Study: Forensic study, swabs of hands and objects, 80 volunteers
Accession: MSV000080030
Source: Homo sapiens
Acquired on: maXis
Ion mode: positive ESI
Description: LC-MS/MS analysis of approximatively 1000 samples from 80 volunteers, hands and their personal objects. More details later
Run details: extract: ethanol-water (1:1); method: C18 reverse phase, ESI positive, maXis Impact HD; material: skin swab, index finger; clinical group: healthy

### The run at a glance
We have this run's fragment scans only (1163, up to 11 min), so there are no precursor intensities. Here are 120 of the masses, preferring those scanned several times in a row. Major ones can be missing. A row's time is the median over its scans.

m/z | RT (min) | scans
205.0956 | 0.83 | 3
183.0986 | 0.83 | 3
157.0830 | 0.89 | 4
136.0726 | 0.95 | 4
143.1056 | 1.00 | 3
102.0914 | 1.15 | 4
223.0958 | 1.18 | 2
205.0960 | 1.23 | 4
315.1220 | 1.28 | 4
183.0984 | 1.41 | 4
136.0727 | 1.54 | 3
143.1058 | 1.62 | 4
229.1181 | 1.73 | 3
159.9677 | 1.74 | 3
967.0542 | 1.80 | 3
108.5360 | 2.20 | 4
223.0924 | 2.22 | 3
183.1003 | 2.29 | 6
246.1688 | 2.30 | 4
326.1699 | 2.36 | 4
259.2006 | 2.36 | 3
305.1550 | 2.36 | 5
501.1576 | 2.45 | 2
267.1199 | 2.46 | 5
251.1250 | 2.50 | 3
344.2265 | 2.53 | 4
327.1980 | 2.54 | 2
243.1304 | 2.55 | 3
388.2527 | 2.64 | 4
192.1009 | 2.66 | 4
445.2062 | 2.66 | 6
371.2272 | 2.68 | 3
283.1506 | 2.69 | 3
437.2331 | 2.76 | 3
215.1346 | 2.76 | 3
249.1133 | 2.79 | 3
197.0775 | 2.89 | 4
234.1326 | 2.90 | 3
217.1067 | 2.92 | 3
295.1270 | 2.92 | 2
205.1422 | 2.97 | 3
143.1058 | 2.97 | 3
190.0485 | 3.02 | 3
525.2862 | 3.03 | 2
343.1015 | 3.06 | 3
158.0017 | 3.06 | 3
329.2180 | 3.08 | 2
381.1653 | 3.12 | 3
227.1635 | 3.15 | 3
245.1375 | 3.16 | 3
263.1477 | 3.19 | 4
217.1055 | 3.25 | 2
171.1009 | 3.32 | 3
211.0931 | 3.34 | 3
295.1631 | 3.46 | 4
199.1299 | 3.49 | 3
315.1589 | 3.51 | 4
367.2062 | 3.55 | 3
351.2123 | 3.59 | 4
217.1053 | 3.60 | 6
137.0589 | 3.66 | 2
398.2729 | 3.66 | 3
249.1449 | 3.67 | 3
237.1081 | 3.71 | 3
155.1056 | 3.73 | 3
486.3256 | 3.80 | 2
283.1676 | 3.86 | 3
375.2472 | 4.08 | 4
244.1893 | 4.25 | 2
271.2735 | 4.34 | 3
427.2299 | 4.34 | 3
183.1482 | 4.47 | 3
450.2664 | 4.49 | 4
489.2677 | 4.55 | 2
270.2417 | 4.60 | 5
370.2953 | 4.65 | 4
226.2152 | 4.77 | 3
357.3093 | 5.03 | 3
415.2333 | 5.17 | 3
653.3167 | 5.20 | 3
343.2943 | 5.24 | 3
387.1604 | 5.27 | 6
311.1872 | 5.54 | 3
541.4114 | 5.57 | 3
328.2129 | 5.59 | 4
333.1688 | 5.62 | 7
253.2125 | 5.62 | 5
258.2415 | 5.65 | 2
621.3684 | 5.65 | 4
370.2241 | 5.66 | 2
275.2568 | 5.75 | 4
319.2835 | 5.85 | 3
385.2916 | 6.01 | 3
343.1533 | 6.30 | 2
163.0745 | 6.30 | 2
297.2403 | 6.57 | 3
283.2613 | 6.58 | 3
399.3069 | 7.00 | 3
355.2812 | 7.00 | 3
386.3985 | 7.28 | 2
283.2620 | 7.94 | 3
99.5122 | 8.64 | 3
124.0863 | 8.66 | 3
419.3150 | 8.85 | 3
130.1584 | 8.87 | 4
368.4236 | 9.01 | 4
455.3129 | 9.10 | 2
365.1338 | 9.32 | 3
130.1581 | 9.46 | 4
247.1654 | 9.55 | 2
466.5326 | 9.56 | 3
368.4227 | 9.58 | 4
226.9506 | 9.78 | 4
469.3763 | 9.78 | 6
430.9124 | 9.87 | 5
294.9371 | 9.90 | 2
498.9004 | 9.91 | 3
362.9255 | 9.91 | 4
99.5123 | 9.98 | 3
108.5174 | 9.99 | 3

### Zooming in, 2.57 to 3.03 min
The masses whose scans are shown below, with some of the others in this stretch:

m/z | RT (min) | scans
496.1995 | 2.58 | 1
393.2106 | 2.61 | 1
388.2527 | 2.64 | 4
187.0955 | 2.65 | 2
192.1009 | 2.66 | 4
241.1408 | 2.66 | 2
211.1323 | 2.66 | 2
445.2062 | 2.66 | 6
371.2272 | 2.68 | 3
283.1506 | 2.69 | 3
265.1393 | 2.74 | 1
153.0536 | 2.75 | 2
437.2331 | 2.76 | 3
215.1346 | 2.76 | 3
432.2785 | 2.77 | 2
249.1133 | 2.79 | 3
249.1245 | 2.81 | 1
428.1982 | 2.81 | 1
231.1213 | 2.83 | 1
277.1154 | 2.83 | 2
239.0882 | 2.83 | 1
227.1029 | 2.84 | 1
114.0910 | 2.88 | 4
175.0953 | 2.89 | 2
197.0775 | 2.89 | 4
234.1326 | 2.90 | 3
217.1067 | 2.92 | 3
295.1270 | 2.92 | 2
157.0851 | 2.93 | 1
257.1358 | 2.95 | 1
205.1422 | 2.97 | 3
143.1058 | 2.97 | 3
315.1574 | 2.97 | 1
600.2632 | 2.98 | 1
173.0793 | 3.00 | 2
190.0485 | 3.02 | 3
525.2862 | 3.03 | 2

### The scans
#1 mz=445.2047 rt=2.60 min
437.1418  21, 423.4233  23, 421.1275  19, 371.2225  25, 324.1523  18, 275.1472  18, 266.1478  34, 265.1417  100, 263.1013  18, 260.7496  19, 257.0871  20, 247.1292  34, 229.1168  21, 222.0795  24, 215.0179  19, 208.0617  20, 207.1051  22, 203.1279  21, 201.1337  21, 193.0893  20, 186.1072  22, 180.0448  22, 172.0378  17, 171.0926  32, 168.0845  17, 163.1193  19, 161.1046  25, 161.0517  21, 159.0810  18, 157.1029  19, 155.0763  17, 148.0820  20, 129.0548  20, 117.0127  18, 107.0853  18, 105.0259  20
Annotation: Ion formula probably C21H33O10+. A better scan would help confirm this. Much of the strong signal is not assigned to this ion.

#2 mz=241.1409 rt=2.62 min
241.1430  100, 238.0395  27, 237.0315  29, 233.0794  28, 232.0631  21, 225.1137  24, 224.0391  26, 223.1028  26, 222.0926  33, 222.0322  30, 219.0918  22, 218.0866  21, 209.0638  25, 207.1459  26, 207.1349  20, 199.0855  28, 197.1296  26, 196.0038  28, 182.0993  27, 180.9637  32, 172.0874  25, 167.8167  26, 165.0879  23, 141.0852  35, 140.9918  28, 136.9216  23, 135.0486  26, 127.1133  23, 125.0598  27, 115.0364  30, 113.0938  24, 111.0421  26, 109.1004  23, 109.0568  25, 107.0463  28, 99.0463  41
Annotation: Ion formula probably C13H21O4+. This spectrum alone may not be enough to confirm it. Much of the strong signal is not assigned to this ion.

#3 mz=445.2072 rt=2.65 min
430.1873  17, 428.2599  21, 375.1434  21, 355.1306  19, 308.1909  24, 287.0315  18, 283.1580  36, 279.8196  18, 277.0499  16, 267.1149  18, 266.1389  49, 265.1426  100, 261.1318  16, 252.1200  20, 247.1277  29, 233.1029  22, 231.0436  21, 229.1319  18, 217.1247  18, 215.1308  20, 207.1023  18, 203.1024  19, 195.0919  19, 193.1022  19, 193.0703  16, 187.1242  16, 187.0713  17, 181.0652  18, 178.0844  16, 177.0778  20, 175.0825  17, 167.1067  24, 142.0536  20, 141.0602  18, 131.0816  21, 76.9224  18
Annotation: Ion formula probably C21H33O10+. A better scan would help confirm this. Much of the strong signal is not assigned to this ion.

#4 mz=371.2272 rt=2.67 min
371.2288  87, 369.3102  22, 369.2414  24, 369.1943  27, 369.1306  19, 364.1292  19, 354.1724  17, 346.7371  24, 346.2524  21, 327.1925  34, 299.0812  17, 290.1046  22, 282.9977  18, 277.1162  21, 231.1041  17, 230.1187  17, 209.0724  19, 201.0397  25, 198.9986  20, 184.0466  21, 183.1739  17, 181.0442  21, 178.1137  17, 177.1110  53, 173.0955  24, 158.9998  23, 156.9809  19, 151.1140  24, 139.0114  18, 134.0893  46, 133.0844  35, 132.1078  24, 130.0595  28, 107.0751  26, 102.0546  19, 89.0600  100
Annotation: Ion formula probably C16H35O9+. Much of the strong signal is not assigned to this ion.

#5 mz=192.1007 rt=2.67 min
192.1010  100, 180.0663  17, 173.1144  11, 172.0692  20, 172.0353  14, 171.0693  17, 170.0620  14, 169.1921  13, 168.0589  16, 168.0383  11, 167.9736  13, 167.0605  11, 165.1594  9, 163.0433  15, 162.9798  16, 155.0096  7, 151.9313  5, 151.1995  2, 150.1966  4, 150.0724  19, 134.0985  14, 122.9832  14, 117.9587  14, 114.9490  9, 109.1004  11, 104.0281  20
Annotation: Ion formula probably C11H14NO2+. A better scan would help confirm this. Much of the strong signal is not assigned to this ion.

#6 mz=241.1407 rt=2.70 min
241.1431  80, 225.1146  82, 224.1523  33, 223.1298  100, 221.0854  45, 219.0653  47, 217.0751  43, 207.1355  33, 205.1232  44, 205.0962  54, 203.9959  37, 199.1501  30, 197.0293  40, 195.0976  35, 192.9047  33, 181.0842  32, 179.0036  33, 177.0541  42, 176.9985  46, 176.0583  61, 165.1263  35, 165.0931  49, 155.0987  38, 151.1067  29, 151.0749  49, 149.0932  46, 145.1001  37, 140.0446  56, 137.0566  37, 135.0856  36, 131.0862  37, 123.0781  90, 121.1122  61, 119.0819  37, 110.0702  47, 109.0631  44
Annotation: Mass differences fit H2O to 223.1298. Low-mass fragments fit 140.0446 C5H6N3O2+. Formula: undetermined. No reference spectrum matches.

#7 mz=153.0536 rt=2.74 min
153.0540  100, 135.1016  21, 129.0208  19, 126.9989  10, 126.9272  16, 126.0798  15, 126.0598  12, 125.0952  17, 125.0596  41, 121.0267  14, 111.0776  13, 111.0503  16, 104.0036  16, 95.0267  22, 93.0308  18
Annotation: Ion formula probably C8H9O3+. A better scan would help confirm this. Much of the strong signal is not assigned to this ion.

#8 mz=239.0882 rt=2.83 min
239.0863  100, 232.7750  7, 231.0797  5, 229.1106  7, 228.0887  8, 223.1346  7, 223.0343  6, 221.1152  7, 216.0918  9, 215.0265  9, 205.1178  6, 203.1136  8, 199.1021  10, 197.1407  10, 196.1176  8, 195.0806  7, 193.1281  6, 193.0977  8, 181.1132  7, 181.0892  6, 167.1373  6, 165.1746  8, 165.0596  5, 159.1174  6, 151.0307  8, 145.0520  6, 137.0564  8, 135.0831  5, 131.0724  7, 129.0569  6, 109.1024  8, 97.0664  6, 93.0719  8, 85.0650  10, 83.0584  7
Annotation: Ion formula C10H16NaO5+; adduct and structure open. Another ion of the same compound would help confirm this.

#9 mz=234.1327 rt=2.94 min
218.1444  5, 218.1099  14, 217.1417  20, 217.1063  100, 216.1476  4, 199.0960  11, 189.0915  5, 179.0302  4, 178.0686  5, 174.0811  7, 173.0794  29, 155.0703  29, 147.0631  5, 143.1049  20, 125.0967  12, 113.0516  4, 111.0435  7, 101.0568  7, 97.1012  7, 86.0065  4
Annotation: Ion formula C10H20NO5+; adduct and structure open. A better scan would help confirm this. Confidence 0.98.
Peak assignments:
  97.1012 C7H13+
  111.0435 C6H7O2+
  125.0967 C8H13O+
  155.0703 C8H11O3+
  173.0794 C8H13O4+
  199.0960 C10H15O4+
  217.1063 C10H17O5+

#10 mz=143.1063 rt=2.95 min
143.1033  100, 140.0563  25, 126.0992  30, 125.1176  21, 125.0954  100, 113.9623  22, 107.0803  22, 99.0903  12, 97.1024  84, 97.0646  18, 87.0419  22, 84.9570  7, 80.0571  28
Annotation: Mass differences fit H2O to 125.0954, C2H6O to 97.0646. Formula: undetermined. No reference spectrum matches.

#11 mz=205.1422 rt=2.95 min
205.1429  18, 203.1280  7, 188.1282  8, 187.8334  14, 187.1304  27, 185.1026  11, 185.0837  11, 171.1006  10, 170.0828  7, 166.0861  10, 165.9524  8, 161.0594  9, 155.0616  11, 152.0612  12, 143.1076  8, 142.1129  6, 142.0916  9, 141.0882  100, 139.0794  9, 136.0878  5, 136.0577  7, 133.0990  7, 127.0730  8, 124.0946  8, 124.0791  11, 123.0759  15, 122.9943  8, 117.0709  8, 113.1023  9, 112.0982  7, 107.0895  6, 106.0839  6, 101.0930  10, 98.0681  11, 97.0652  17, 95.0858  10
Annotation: Ion formula probably C10H21O4+. Much of the strong signal is not assigned to this ion.

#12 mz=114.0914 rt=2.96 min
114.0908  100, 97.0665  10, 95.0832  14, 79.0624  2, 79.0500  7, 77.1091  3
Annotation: Ion formula probably C6H12NO+.

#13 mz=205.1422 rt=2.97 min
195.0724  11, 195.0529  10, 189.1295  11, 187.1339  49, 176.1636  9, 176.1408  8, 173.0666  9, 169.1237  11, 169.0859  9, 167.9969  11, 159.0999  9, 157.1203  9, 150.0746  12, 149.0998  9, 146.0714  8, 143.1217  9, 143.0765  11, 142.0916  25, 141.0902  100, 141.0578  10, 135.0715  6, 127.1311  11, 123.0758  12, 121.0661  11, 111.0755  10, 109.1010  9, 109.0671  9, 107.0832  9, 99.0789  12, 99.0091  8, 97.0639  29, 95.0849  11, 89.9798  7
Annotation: Ion formula C10H21O4+; adduct and structure open.

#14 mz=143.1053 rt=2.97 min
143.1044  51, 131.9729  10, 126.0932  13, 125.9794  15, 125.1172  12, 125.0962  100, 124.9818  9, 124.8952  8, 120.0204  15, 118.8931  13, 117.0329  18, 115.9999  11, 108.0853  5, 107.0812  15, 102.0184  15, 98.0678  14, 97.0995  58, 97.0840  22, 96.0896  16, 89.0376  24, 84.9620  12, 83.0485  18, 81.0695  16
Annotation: Mass differences fit CH2O2 to 97.0995. Low-mass fragments fit 125.0962 C8H13O+, 81.0695 C6H9+. Formula: undetermined. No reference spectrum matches.

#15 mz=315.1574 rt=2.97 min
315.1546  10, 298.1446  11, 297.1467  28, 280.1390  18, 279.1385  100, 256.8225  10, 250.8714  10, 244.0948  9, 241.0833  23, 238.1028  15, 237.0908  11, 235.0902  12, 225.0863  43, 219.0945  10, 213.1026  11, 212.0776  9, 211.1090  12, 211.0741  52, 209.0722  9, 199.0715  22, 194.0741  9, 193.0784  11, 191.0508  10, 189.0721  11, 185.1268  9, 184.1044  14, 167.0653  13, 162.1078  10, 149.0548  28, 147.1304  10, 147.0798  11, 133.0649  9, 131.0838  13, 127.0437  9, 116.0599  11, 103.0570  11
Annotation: Ion C19H23O4+, likely [M+H]+ of C19H22O4; structure open. Much of the strong signal is not assigned to this ion.

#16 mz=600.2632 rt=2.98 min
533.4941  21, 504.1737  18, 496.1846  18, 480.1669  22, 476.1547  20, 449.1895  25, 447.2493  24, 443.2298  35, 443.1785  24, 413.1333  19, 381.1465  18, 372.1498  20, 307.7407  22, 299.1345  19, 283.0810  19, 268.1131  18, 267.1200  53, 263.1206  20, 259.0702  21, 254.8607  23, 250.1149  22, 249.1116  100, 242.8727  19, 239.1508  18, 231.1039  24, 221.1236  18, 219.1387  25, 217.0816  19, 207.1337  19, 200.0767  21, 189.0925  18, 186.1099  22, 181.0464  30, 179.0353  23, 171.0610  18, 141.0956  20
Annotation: Ion formula probably C28H42NO13+. Confidence 0.87. Likely class: Lignan glycosides.
Peak assignments:
  200.0767 C5H14NO7+
  219.1387 C14H19O2+
  231.1039 C17H13N+•
  239.1508 C13H21NO3+•
  249.1116 C14H17O4+
  267.1200 C14H19O5+
  268.1131 C20H14N+
  283.0810 C13H15O7+
  299.1345 C11H23O9+
  372.1498 C13H26NO11+
  413.1333 C18H23NO10+•
  443.1785 C20H29NO10+•
  443.2298 C25H33NO6+•
  449.1895 C19H31NO11+•
  480.1669 C19H30NO13+

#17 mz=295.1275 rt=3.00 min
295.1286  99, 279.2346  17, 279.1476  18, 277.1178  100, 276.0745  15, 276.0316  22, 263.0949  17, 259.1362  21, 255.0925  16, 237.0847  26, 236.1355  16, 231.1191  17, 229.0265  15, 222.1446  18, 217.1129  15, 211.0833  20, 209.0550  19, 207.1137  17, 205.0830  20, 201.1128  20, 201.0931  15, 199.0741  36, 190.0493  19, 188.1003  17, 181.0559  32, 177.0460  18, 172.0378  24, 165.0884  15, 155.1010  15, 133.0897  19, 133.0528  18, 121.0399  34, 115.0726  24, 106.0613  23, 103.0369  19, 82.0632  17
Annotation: Ion formula probably C14H19N2O5+. This spectrum alone may not be enough to confirm it.

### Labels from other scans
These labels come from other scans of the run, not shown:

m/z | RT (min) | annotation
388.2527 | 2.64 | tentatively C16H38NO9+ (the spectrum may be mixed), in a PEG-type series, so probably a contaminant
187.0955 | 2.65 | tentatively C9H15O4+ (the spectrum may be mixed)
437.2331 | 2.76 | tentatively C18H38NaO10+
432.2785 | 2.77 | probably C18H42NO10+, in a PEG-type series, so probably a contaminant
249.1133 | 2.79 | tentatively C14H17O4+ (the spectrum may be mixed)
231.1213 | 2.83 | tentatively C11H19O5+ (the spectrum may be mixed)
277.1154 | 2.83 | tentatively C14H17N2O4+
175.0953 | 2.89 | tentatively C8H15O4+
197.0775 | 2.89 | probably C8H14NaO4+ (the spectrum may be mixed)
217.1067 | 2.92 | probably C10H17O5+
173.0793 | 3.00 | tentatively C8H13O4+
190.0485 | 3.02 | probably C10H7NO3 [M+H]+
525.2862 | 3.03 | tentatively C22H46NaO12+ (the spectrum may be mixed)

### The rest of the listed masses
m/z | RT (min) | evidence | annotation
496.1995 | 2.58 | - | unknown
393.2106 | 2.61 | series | likely a PEG-type polymer or detergent, one of a series 44.026 Da apart in neutral mass
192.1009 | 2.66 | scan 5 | tentatively C11H14NO2+ (the spectrum may be mixed)
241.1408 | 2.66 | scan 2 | tentatively C13H21O4+ (the spectrum may be mixed)
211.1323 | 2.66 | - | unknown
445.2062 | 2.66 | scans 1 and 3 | tentatively C21H33O10+ (the spectrum may be mixed)
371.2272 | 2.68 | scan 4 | tentatively C16H35O9+ (the spectrum may be mixed)
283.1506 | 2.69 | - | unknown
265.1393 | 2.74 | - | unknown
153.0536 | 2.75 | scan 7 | tentatively C8H9O3+ (the spectrum may be mixed)
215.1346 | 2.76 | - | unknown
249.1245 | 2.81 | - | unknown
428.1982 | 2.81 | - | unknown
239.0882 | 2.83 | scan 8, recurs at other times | probably C10H16NaO5+ (perhaps background, or a peak's tail)
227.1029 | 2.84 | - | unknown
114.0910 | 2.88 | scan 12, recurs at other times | tentatively C6H12NO+ (perhaps background, or a peak's tail)
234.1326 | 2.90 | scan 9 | probably C10H20NO5+
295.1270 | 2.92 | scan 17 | tentatively C14H19N2O5+
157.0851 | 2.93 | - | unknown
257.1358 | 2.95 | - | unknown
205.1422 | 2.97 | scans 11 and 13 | tentatively C10H21O4+ (the spectrum may be mixed)
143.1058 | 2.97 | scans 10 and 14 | unknown
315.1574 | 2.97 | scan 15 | probably C19H22O4 [M+H]+ (the spectrum may be mixed)
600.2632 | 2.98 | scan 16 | tentatively C28H42NO13+